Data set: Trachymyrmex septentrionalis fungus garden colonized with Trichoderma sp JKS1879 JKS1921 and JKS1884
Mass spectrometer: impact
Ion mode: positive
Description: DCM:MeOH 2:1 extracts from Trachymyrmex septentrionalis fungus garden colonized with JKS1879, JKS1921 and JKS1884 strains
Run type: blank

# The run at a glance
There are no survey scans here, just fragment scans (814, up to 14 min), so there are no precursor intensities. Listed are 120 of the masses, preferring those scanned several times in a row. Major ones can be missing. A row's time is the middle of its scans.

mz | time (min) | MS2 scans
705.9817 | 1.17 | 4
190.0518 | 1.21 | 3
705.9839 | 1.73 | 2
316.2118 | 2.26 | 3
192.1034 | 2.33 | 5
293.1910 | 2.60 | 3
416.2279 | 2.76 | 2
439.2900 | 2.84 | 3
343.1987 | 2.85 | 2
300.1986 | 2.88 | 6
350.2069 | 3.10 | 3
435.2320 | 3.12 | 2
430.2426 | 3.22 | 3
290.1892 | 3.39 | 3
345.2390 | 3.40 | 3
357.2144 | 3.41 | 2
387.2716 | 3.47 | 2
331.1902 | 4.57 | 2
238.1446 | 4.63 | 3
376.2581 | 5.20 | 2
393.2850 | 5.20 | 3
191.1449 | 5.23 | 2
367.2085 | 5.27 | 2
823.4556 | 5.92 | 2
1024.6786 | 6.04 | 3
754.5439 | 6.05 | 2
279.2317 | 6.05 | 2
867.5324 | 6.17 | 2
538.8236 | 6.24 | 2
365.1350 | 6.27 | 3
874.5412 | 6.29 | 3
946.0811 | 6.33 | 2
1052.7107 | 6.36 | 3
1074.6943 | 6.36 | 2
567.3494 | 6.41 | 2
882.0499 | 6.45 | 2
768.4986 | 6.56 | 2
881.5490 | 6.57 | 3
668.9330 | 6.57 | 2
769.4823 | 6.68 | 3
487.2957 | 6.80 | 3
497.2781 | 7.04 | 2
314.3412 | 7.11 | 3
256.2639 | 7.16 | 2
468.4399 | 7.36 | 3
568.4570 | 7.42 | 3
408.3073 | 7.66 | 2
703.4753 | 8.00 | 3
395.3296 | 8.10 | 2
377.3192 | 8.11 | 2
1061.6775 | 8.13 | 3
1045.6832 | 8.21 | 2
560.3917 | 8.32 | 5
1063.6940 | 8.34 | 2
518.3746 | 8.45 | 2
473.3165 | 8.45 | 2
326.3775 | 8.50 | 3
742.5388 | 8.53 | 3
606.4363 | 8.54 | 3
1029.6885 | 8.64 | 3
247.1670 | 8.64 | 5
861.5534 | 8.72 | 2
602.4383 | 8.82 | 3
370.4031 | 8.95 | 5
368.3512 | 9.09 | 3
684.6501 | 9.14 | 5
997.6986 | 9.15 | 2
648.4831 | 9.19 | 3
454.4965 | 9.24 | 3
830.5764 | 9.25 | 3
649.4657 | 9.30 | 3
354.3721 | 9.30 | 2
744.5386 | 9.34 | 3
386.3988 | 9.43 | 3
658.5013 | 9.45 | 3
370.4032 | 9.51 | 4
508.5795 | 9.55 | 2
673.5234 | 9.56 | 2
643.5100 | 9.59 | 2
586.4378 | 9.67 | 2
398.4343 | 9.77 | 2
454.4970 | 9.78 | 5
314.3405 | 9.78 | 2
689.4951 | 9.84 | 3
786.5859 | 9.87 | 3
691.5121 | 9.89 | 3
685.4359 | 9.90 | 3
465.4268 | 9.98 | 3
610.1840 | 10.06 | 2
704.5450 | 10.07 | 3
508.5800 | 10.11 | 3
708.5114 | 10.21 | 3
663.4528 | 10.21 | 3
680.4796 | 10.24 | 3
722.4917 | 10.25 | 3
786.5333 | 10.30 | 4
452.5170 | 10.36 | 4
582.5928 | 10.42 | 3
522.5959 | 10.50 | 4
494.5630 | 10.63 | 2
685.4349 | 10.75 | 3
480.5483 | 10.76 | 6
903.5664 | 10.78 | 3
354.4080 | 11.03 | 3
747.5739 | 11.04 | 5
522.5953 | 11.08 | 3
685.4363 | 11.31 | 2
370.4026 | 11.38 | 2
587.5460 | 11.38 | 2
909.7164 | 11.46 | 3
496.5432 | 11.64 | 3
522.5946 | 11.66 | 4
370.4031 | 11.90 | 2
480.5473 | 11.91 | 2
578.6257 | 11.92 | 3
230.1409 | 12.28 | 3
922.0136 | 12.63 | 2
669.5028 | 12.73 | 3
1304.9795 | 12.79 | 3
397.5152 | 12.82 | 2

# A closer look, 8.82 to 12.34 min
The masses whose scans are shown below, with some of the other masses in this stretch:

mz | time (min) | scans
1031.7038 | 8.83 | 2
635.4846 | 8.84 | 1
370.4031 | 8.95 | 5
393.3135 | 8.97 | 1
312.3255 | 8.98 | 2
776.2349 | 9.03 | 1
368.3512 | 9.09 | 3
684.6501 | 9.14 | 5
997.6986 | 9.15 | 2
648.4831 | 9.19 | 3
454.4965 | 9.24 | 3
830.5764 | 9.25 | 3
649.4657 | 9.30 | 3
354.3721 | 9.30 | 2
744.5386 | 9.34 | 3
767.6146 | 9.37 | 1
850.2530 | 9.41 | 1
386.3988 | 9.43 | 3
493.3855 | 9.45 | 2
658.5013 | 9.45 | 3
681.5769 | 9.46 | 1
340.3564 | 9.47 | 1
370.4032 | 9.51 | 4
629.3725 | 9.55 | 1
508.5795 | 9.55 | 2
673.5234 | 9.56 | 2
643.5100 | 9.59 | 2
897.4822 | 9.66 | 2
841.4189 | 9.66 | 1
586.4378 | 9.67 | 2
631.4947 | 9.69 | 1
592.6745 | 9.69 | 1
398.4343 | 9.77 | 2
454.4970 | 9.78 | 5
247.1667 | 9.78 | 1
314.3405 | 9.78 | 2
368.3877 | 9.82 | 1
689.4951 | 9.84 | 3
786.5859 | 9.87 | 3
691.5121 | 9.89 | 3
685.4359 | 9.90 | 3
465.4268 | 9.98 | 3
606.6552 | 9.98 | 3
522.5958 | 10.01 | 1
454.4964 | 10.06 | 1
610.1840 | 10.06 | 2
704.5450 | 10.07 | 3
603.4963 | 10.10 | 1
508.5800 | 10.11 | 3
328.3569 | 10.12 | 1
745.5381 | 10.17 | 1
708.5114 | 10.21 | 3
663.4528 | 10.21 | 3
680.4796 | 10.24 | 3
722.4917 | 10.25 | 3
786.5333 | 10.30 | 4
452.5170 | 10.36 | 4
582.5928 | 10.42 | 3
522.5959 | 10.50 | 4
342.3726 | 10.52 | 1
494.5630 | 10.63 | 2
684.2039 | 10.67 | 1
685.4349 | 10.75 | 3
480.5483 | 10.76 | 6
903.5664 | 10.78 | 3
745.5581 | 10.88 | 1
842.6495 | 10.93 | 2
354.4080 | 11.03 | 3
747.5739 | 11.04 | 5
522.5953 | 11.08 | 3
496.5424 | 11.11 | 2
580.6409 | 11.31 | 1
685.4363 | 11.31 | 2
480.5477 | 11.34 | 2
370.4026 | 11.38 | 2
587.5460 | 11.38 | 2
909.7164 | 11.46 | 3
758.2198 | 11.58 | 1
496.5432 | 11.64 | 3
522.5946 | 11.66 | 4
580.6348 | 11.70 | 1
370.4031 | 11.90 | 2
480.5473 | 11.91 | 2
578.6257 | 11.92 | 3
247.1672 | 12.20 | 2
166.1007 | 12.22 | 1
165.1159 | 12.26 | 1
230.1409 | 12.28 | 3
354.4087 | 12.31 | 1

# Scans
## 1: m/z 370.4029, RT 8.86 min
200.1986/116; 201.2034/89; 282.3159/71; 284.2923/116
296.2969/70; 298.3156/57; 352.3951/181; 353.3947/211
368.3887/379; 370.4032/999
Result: Tentative composition C24H52NO+.

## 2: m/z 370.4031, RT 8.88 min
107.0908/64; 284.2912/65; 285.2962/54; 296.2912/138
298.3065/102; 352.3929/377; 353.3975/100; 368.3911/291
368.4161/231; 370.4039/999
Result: The ion is C24H52NO+.

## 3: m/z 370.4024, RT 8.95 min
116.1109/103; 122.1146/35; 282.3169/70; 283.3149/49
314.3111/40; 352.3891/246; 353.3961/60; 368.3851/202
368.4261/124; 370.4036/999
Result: Tentative composition C24H52NO+. A better scan would help confirm this.

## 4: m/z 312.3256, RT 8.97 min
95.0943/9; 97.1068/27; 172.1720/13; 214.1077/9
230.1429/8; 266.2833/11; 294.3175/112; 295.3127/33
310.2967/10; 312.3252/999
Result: The ion is C20H42NO+. A better scan would help confirm this. Estimated probability 0.92.
Peak assignments:
- 312.3252 C20H42NO+ precursor
- 294.3175 C20H40N+ (H2O lost)

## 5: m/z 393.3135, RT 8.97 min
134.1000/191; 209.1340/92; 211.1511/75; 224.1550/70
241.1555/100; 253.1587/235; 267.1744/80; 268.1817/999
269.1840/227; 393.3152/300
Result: Tentative composition C28H41O+. A better scan would help confirm this. Estimated probability 0.84.
Ranked candidates:
- Ergosta-4,6,8(14),22-tetraen-3-one, CC(C)C(C)C=CC(C)C1CCC2=C3C=CC4=CC(=O)CCC4(C)C3CCC21C as [M+H]+ (18%)
- Ergosterol peroxide, CC(C)C(C)C=CC(C)C1CCC2C1(C)CCC1C23C=CC2(CC(O)CCC12C)OO3 as [M+H-2H2O]+ (15%)
- something else (67%)
Peak assignments:
- 393.3152 C28H41O+ precursor
- 268.1817 C19H24O+•
- 267.1744 C19H23O+ (C9H18 lost)
- 253.1587 C18H21O+ (C10H20 lost)
- 209.1340 C16H17+ (C12H24O lost)

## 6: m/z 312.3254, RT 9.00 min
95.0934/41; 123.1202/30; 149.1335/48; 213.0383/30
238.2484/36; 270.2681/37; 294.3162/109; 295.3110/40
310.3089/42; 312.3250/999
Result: The ion is C20H42NO+.

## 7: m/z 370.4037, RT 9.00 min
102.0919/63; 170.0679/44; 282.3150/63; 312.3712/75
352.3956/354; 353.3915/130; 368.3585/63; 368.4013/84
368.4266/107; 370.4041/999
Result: Tentative composition C24H52NO+.

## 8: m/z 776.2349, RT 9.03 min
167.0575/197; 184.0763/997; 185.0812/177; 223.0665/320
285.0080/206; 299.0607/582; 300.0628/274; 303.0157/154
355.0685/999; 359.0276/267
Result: Reads as siloxane background ion. Estimated probability 0.95.

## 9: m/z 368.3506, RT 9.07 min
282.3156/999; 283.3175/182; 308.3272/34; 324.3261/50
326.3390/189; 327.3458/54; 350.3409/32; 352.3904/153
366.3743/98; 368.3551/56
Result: The ion is C23H46NO2+. A better scan would help confirm this. Estimated probability 0.91.
Peak assignments:
- 368.3551 C23H46NO2+ precursor
- 324.3261 C21H42NO+ (C2H4O lost)
- 282.3156 C19H40N+ (C4H6O2 lost)

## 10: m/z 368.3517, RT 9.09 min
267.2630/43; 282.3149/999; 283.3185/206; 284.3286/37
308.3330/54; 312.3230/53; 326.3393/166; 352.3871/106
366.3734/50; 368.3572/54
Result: The ion is C23H46NO2+. A better scan would help confirm this. Estimated probability 0.91.
Peak assignments:
- 368.3572 C23H46NO2+ precursor
- 308.3330 C21H42N+ (C2H4O2 lost)
- 282.3149 C19H40N+ (C4H6O2 lost)

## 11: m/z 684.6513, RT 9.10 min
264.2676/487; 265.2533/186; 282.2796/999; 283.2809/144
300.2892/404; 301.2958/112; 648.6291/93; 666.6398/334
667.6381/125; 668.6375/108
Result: A weak lead: Cer 42:0;O4, C42H85NO5, [M+H]+. Estimated probability 0.52.
Peak assignments:
- 666.6398 C42H84NO4+ (H2O lost)
- 648.6291 C42H82NO3+ (2 H2O lost)
- 300.2892 C18H38NO2+
- 282.2796 C18H36NO+
- 265.2533 C18H33O+

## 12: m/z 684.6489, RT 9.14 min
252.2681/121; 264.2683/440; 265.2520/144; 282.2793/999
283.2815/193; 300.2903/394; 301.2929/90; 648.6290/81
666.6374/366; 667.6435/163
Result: A weak lead: Cer 42:0;O4, C42H85NO5, [M+H]+. Estimated probability 0.53.
Peak assignments:
- 648.6290 C42H82NO3+ (2 H2O lost)
- 300.2903 C18H38NO2+
- 282.2793 C18H36NO+
- 265.2520 C18H33O+
- 264.2683 C18H34N+
- 252.2681 C17H34N+

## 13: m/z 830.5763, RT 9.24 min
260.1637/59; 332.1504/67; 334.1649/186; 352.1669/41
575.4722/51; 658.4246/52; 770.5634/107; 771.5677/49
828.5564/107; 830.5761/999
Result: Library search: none. Formula: undetermined. Neutral losses: C2H4O2 to 770.5634.

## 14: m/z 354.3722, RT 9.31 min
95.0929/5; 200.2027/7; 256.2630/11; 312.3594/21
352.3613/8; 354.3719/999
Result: Ion C23H48NO+, likely [M+H]+ of C23H47NO; structure open.

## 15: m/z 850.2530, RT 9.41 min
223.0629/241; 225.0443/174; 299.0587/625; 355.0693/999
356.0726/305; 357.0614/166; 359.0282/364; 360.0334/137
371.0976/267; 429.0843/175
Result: Reads as siloxane background ion. Estimated probability 0.95.

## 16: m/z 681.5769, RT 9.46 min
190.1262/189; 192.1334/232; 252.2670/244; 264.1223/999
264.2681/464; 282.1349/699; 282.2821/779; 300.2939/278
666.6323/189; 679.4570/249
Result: Tentative composition C40H77N2O6+.

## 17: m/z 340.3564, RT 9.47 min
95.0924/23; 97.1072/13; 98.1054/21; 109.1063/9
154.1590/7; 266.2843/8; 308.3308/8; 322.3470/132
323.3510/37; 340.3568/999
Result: Ion C22H46NO+, likely [M+H]+ of C22H45NO; structure open. Estimated probability 0.88.
Ranked candidates for C22H45NO [M+H]+:
- 2-[[(Z)-icos-11-enyl]amino]ethanol, CCCCCCCCC=CCCCCCCCCCCNCCO (28%)
- 3-(nonadec-1-enylamino)propan-1-ol, CCCCCCCCCCCCCCCCCC=CNCCCO (6%)
- CCCCCCCCCCCCCCCCC1CCC(O)C(C)N1 (in silico) (3%)
- something else (63%)
Peak assignments:
- 340.3568 C22H46NO+ precursor
- 322.3470 C22H44N+ (H2O lost)
- 308.3308 C21H42N+ (CH4O lost)
- 266.2843 C18H36N+ (C4H10O lost)
- 154.1590 C10H20N+ (C12H26O lost)

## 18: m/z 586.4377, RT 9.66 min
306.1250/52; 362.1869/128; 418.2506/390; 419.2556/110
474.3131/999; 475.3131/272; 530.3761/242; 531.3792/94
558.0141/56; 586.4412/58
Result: Ion C36H61NO3P+, likely [M+H]+ of C36H60NO3P; structure open. Estimated probability 0.82. Class: Benzene and substituted derivatives.
Ranked candidates for C36H60NO3P [M+H]+:
- CCCCN(CCCC)P(=O)(Oc1ccc(C(C)(C)C)cc1C(C)(C)C)Oc1ccc(C(C)(C)C)cc1C(C)(C)C (in silico) (11%)
- CC(C)(C)c1cc(C(C)(C)C)c(OP(N)(=O)Oc2c(C(C)(C)C)cc(C(C)(C)C)cc2C(C)(C)C)c(C(C)(C)C)c1 (in silico) (3%)
- something else (86%)
Peak assignments:
- 586.4412 C36H61NO3P+ precursor
- 530.3761 C32H53NO3P+ (C4H8 lost)
- 474.3131 C28H45NO3P+ (C8H16 lost)
- 418.2506 C24H37NO3P+ (C12H24 lost)
- 306.1250 C16H21NO3P+

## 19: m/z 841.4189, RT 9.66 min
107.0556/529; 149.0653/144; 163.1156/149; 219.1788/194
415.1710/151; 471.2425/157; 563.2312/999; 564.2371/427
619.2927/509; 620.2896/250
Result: [M+H]+ of C49H60O12; best candidate, uncertain: CC(C)(C)c1cc(CCC(=O)OCC(COC(=O)CCc2ccc(O)cc2)(COC(=O)CCc2ccc(O)cc2)COC(=O)CCc2ccc(O)cc2)cc(C(C)(C)C)c1O. Estimated probability 0.58. Class: Carboxylic acids and derivatives.
Ranked candidates for C49H60O12 [M+H]+:
- CC(C)(C)c1cc(CCC(=O)OCC(COC(=O)CCc2ccc(O)cc2)(COC(=O)CCc2ccc(O)cc2)COC(=O)CCc2ccc(O)cc2)cc(C(C)(C)C)c1O (58%)
- something else (42%)
Peak assignments:
- 620.2896 C32H44O12+•
- 619.2927 C36H43O9+
- 563.2312 C32H35O9+
- 415.1710 C30H23O2+

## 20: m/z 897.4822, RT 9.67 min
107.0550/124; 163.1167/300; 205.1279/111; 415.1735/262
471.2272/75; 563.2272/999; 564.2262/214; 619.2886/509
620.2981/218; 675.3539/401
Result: Tentative composition C53H69O12+. Estimated probability 0.57.
Ranked candidates for C53H68O12 [M+H]+:
- CC(C)(C)c1cc(CCC(=O)OCC(COC(=O)CCc2ccc(O)cc2)(COC(=O)CCc2ccc(O)cc2)COC(=O)CCc2cc(C(C)(C)C)c(O)c(C(C)(C)C)c2)ccc1O (in silico) (14%)
- something else (86%)
Peak assignments:
- 675.3539 C40H51O9+
- 620.2981 C36H44O9+•
- 619.2886 C36H43O9+
- 564.2262 C28H36O12+•
- 563.2272 C32H35O9+
- 471.2272 C23H35O10+
- 415.1735 C30H23O2+

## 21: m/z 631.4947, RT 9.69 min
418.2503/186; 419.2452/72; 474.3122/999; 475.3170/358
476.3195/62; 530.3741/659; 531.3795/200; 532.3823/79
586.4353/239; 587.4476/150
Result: Tentative composition C37H68NaO6+. A better scan would help confirm this. Some main peaks are unassigned, so the spectrum may be mixed.

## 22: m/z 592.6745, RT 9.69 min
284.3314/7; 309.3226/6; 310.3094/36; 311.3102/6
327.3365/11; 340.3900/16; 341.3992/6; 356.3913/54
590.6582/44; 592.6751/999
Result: Tentative composition C41H86N+. A better scan would help confirm this.

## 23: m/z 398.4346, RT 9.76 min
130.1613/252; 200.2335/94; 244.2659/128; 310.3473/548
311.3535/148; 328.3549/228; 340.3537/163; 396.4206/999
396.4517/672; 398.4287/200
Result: Tentative composition C26H56NO+. A better scan would help confirm this.

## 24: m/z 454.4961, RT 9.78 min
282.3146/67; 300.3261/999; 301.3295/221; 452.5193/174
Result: Tentative composition C30H64NO+. Estimated probability 0.81.
Peak assignments:
- 300.3261 C19H42NO+ (C11H22 lost)

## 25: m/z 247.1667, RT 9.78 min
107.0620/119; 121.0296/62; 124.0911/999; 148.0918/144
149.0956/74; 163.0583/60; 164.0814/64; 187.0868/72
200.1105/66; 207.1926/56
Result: The ion is C12H19N6+. A better scan would help confirm this. Some main peaks are unassigned, so the spectrum may be mixed.

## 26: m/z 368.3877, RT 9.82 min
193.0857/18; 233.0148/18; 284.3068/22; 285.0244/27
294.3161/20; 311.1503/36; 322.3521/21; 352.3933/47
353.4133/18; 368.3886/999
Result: Tentative composition C24H50NO+.

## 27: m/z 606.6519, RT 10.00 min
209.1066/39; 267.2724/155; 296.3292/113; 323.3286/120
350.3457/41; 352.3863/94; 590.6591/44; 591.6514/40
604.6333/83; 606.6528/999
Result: Reads as siloxane background ion. A better scan would help confirm this. Estimated probability 0.93.

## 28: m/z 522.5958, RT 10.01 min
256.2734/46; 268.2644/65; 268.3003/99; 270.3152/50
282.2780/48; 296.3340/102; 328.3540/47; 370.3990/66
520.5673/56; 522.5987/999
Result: The ion is C36H76N+.

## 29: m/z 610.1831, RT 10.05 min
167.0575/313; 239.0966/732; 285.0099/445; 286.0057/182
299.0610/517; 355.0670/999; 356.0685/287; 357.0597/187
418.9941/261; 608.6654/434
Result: Reads as siloxane background ion. A better scan would help confirm this. Estimated probability 0.93.

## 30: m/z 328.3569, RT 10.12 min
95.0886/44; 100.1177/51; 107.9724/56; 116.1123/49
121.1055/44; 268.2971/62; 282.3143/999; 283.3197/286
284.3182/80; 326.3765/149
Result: Tentative composition C21H46NO+. The call may need more than this one scan.

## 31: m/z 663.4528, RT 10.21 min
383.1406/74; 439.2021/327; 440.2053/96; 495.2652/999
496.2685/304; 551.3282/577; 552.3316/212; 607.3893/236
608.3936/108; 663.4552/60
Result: Putatively Tris(2,4-di-tert-butylphenyl)phosphate (C42H63O4P, [M+H]+): CC(C)(C)c1cc(C(C)(C)C)ccc1OP(=O)(Oc1ccc(C(C)(C)C)cc1C(C)(C)C)Oc1ccc(C(C)(C)C)cc1C(C)(C)C.
Peak assignments:
- 663.4552 C42H64O4P+ precursor
- 551.3282 C34H48O4P+ (C8H16 lost)
- 495.2652 C30H40O4P+ (C12H24 lost)
- 383.1406 C22H24O4P+

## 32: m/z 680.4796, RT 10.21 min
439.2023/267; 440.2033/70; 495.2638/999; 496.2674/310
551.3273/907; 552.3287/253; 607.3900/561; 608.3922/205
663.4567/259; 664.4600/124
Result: Appears at about the same time as scan 31, and together they fit one molecule, C42H63O4P, as [M+H]+ there and [M+NH4]+ here. The ion is then C42H67NO4P+.
Peak assignments:
- 663.4567 C42H64O4P+ (NH3 lost)
- 607.3900 C38H56O4P+ (C4H11N lost)
- 551.3273 C34H48O4P+ (C8H19N lost)
- 439.2023 C26H32O4P+

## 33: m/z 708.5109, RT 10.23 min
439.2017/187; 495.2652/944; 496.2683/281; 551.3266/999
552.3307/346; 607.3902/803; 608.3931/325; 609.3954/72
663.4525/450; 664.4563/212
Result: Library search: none. Ranked ion formulas (unconfirmed): C37H75NO9P+, score 0.11.

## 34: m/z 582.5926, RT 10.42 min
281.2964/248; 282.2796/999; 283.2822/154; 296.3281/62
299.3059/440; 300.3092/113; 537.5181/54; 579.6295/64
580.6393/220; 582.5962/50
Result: Tentative composition C36H76N3O2+. Estimated probability 0.70.
Ranked candidates for C36H72N2O2 [M+NH4]+:
- N-[2-(hexadecanoylamino)ethyl]octadecanamide, CCCCCCCCCCCCCCCCCC(=O)NCCNC(=O)CCCCCCCCCCCCCCC (48%)
- something else (52%)
Peak assignments:
- 582.5962 C36H76N3O2+ precursor
- 299.3059 C18H39N2O+
- 282.2796 C18H36NO+
- 281.2964 C18H37N2+

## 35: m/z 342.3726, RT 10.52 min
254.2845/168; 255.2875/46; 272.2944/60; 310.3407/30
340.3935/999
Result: Tentative composition C22H48NO+. The call may need more than this one scan. Some main peaks are unassigned, so the spectrum may be mixed.

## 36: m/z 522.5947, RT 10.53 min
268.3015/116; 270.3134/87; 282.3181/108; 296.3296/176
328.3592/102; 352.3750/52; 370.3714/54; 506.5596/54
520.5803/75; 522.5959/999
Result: Tentative composition C36H76N+.

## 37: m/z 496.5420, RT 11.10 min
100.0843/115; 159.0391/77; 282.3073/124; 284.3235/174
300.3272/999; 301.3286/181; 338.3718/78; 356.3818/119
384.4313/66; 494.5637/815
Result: Tentative composition C33H70NO+. A better scan would help confirm this.

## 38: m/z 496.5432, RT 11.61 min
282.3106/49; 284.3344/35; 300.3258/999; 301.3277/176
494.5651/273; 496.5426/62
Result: The ion is C33H70NO+. Estimated probability 1.00.
Peak assignments:
- 496.5426 C33H70NO+ precursor
- 300.3258 C19H42NO+ (C14H28 lost)

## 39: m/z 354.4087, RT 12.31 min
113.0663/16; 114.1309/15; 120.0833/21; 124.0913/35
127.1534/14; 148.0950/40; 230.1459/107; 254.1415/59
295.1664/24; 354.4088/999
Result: Tentative composition C24H52N+.

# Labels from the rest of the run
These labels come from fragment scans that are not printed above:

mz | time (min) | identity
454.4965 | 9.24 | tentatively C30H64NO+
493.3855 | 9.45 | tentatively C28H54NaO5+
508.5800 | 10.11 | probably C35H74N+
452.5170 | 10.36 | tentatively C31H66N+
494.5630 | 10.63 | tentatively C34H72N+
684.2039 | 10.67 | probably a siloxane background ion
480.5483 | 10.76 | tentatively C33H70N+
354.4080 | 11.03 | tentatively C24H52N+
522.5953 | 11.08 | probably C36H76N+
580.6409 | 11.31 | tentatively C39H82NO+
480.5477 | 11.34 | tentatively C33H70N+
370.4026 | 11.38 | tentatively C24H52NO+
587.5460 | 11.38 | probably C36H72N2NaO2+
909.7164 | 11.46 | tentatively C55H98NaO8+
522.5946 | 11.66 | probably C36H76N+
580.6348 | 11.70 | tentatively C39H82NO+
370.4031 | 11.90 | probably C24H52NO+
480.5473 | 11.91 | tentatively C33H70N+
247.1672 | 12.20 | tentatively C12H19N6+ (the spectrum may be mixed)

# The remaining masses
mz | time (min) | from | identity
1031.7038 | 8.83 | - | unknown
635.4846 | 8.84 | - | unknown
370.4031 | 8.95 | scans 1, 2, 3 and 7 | tentatively C24H52NO+
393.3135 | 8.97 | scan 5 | tentatively C28H41O+
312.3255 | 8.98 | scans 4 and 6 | probably C20H42NO+
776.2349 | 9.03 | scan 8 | probably a siloxane background ion
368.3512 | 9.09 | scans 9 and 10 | probably C23H46NO2+
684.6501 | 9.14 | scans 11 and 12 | tentatively Cer 42:0;O4, C42H85NO5 [M+H]+
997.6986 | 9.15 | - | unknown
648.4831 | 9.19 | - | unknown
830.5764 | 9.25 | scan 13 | unknown
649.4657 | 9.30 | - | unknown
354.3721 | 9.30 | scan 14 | probably C23H47NO [M+H]+
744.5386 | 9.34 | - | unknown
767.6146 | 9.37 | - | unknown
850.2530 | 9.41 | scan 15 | probably a siloxane background ion
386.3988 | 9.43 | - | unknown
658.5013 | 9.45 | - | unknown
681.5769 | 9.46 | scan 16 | tentatively C40H77N2O6+
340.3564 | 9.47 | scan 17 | probably C22H45NO [M+H]+
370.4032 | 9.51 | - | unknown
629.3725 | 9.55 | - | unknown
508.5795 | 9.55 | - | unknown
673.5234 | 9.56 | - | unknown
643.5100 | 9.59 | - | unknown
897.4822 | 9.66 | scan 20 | tentatively C53H69O12+
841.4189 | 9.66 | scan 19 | tentatively CC(C)(C)c1cc(CCC(=O)OCC(COC(=O)CCc2ccc(O)cc2)(COC(=O)CCc2ccc(O)cc2)COC(=O)CCc2ccc(O)cc2)cc(C(C)(C)C)c1O, C49H60O12 [M+H]+, usually a lab contaminant
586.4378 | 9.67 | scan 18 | probably C36H60NO3P [M+H]+
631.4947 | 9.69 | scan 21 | tentatively C37H68NaO6+ (the spectrum may be mixed)
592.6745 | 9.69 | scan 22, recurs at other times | tentatively C41H86N+ (perhaps background, or a peak's tail)
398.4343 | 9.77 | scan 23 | tentatively C26H56NO+
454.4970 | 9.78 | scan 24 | tentatively C30H64NO+
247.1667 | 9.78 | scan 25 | probably C12H19N6+ (the spectrum may be mixed)
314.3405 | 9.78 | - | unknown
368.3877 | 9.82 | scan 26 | tentatively C24H50NO+
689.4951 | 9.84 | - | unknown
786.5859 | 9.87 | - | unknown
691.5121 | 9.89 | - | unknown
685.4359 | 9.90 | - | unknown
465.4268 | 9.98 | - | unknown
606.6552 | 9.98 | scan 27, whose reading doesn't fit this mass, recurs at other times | unknown (perhaps background, or a peak's tail)
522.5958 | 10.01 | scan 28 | probably C36H76N+
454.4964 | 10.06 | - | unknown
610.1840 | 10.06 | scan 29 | probably a siloxane background ion
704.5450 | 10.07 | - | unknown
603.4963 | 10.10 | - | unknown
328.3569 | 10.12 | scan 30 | tentatively C21H46NO+
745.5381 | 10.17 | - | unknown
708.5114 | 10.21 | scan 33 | unknown
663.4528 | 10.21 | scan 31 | putatively Tris(2,4-di-tert-butylphenyl)phosphate, C42H63O4P [M+H]+, usually a lab contaminant
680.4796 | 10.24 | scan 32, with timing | probably [M+NH4]+ of the molecule that gives 663.4528 (putatively Tris(2,4-di-tert-butylphenyl)phosphate), usually a lab contaminant
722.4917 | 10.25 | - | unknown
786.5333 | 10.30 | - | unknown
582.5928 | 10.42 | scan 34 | tentatively C36H76N3O2+
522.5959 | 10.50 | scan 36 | tentatively C36H76N+
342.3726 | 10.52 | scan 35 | tentatively C22H48NO+ (the spectrum may be mixed)
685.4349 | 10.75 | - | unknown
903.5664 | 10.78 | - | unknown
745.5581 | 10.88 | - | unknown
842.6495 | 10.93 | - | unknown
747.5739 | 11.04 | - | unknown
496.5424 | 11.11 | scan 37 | tentatively C33H70NO+
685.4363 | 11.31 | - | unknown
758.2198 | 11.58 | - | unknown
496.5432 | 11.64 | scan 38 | C33H70NO+
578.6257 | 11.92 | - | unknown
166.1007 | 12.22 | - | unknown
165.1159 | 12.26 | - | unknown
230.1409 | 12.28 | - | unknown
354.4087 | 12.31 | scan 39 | tentatively C24H52N+

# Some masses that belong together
- At 10.21 min, 2 masses probably come from one molecule, putatively Tris(2,4-di-tert-butylphenyl)phosphate (C42H63O4P), usually a lab contaminant: 663.4528 [M+H]+ and 680.4796 [M+NH4]+.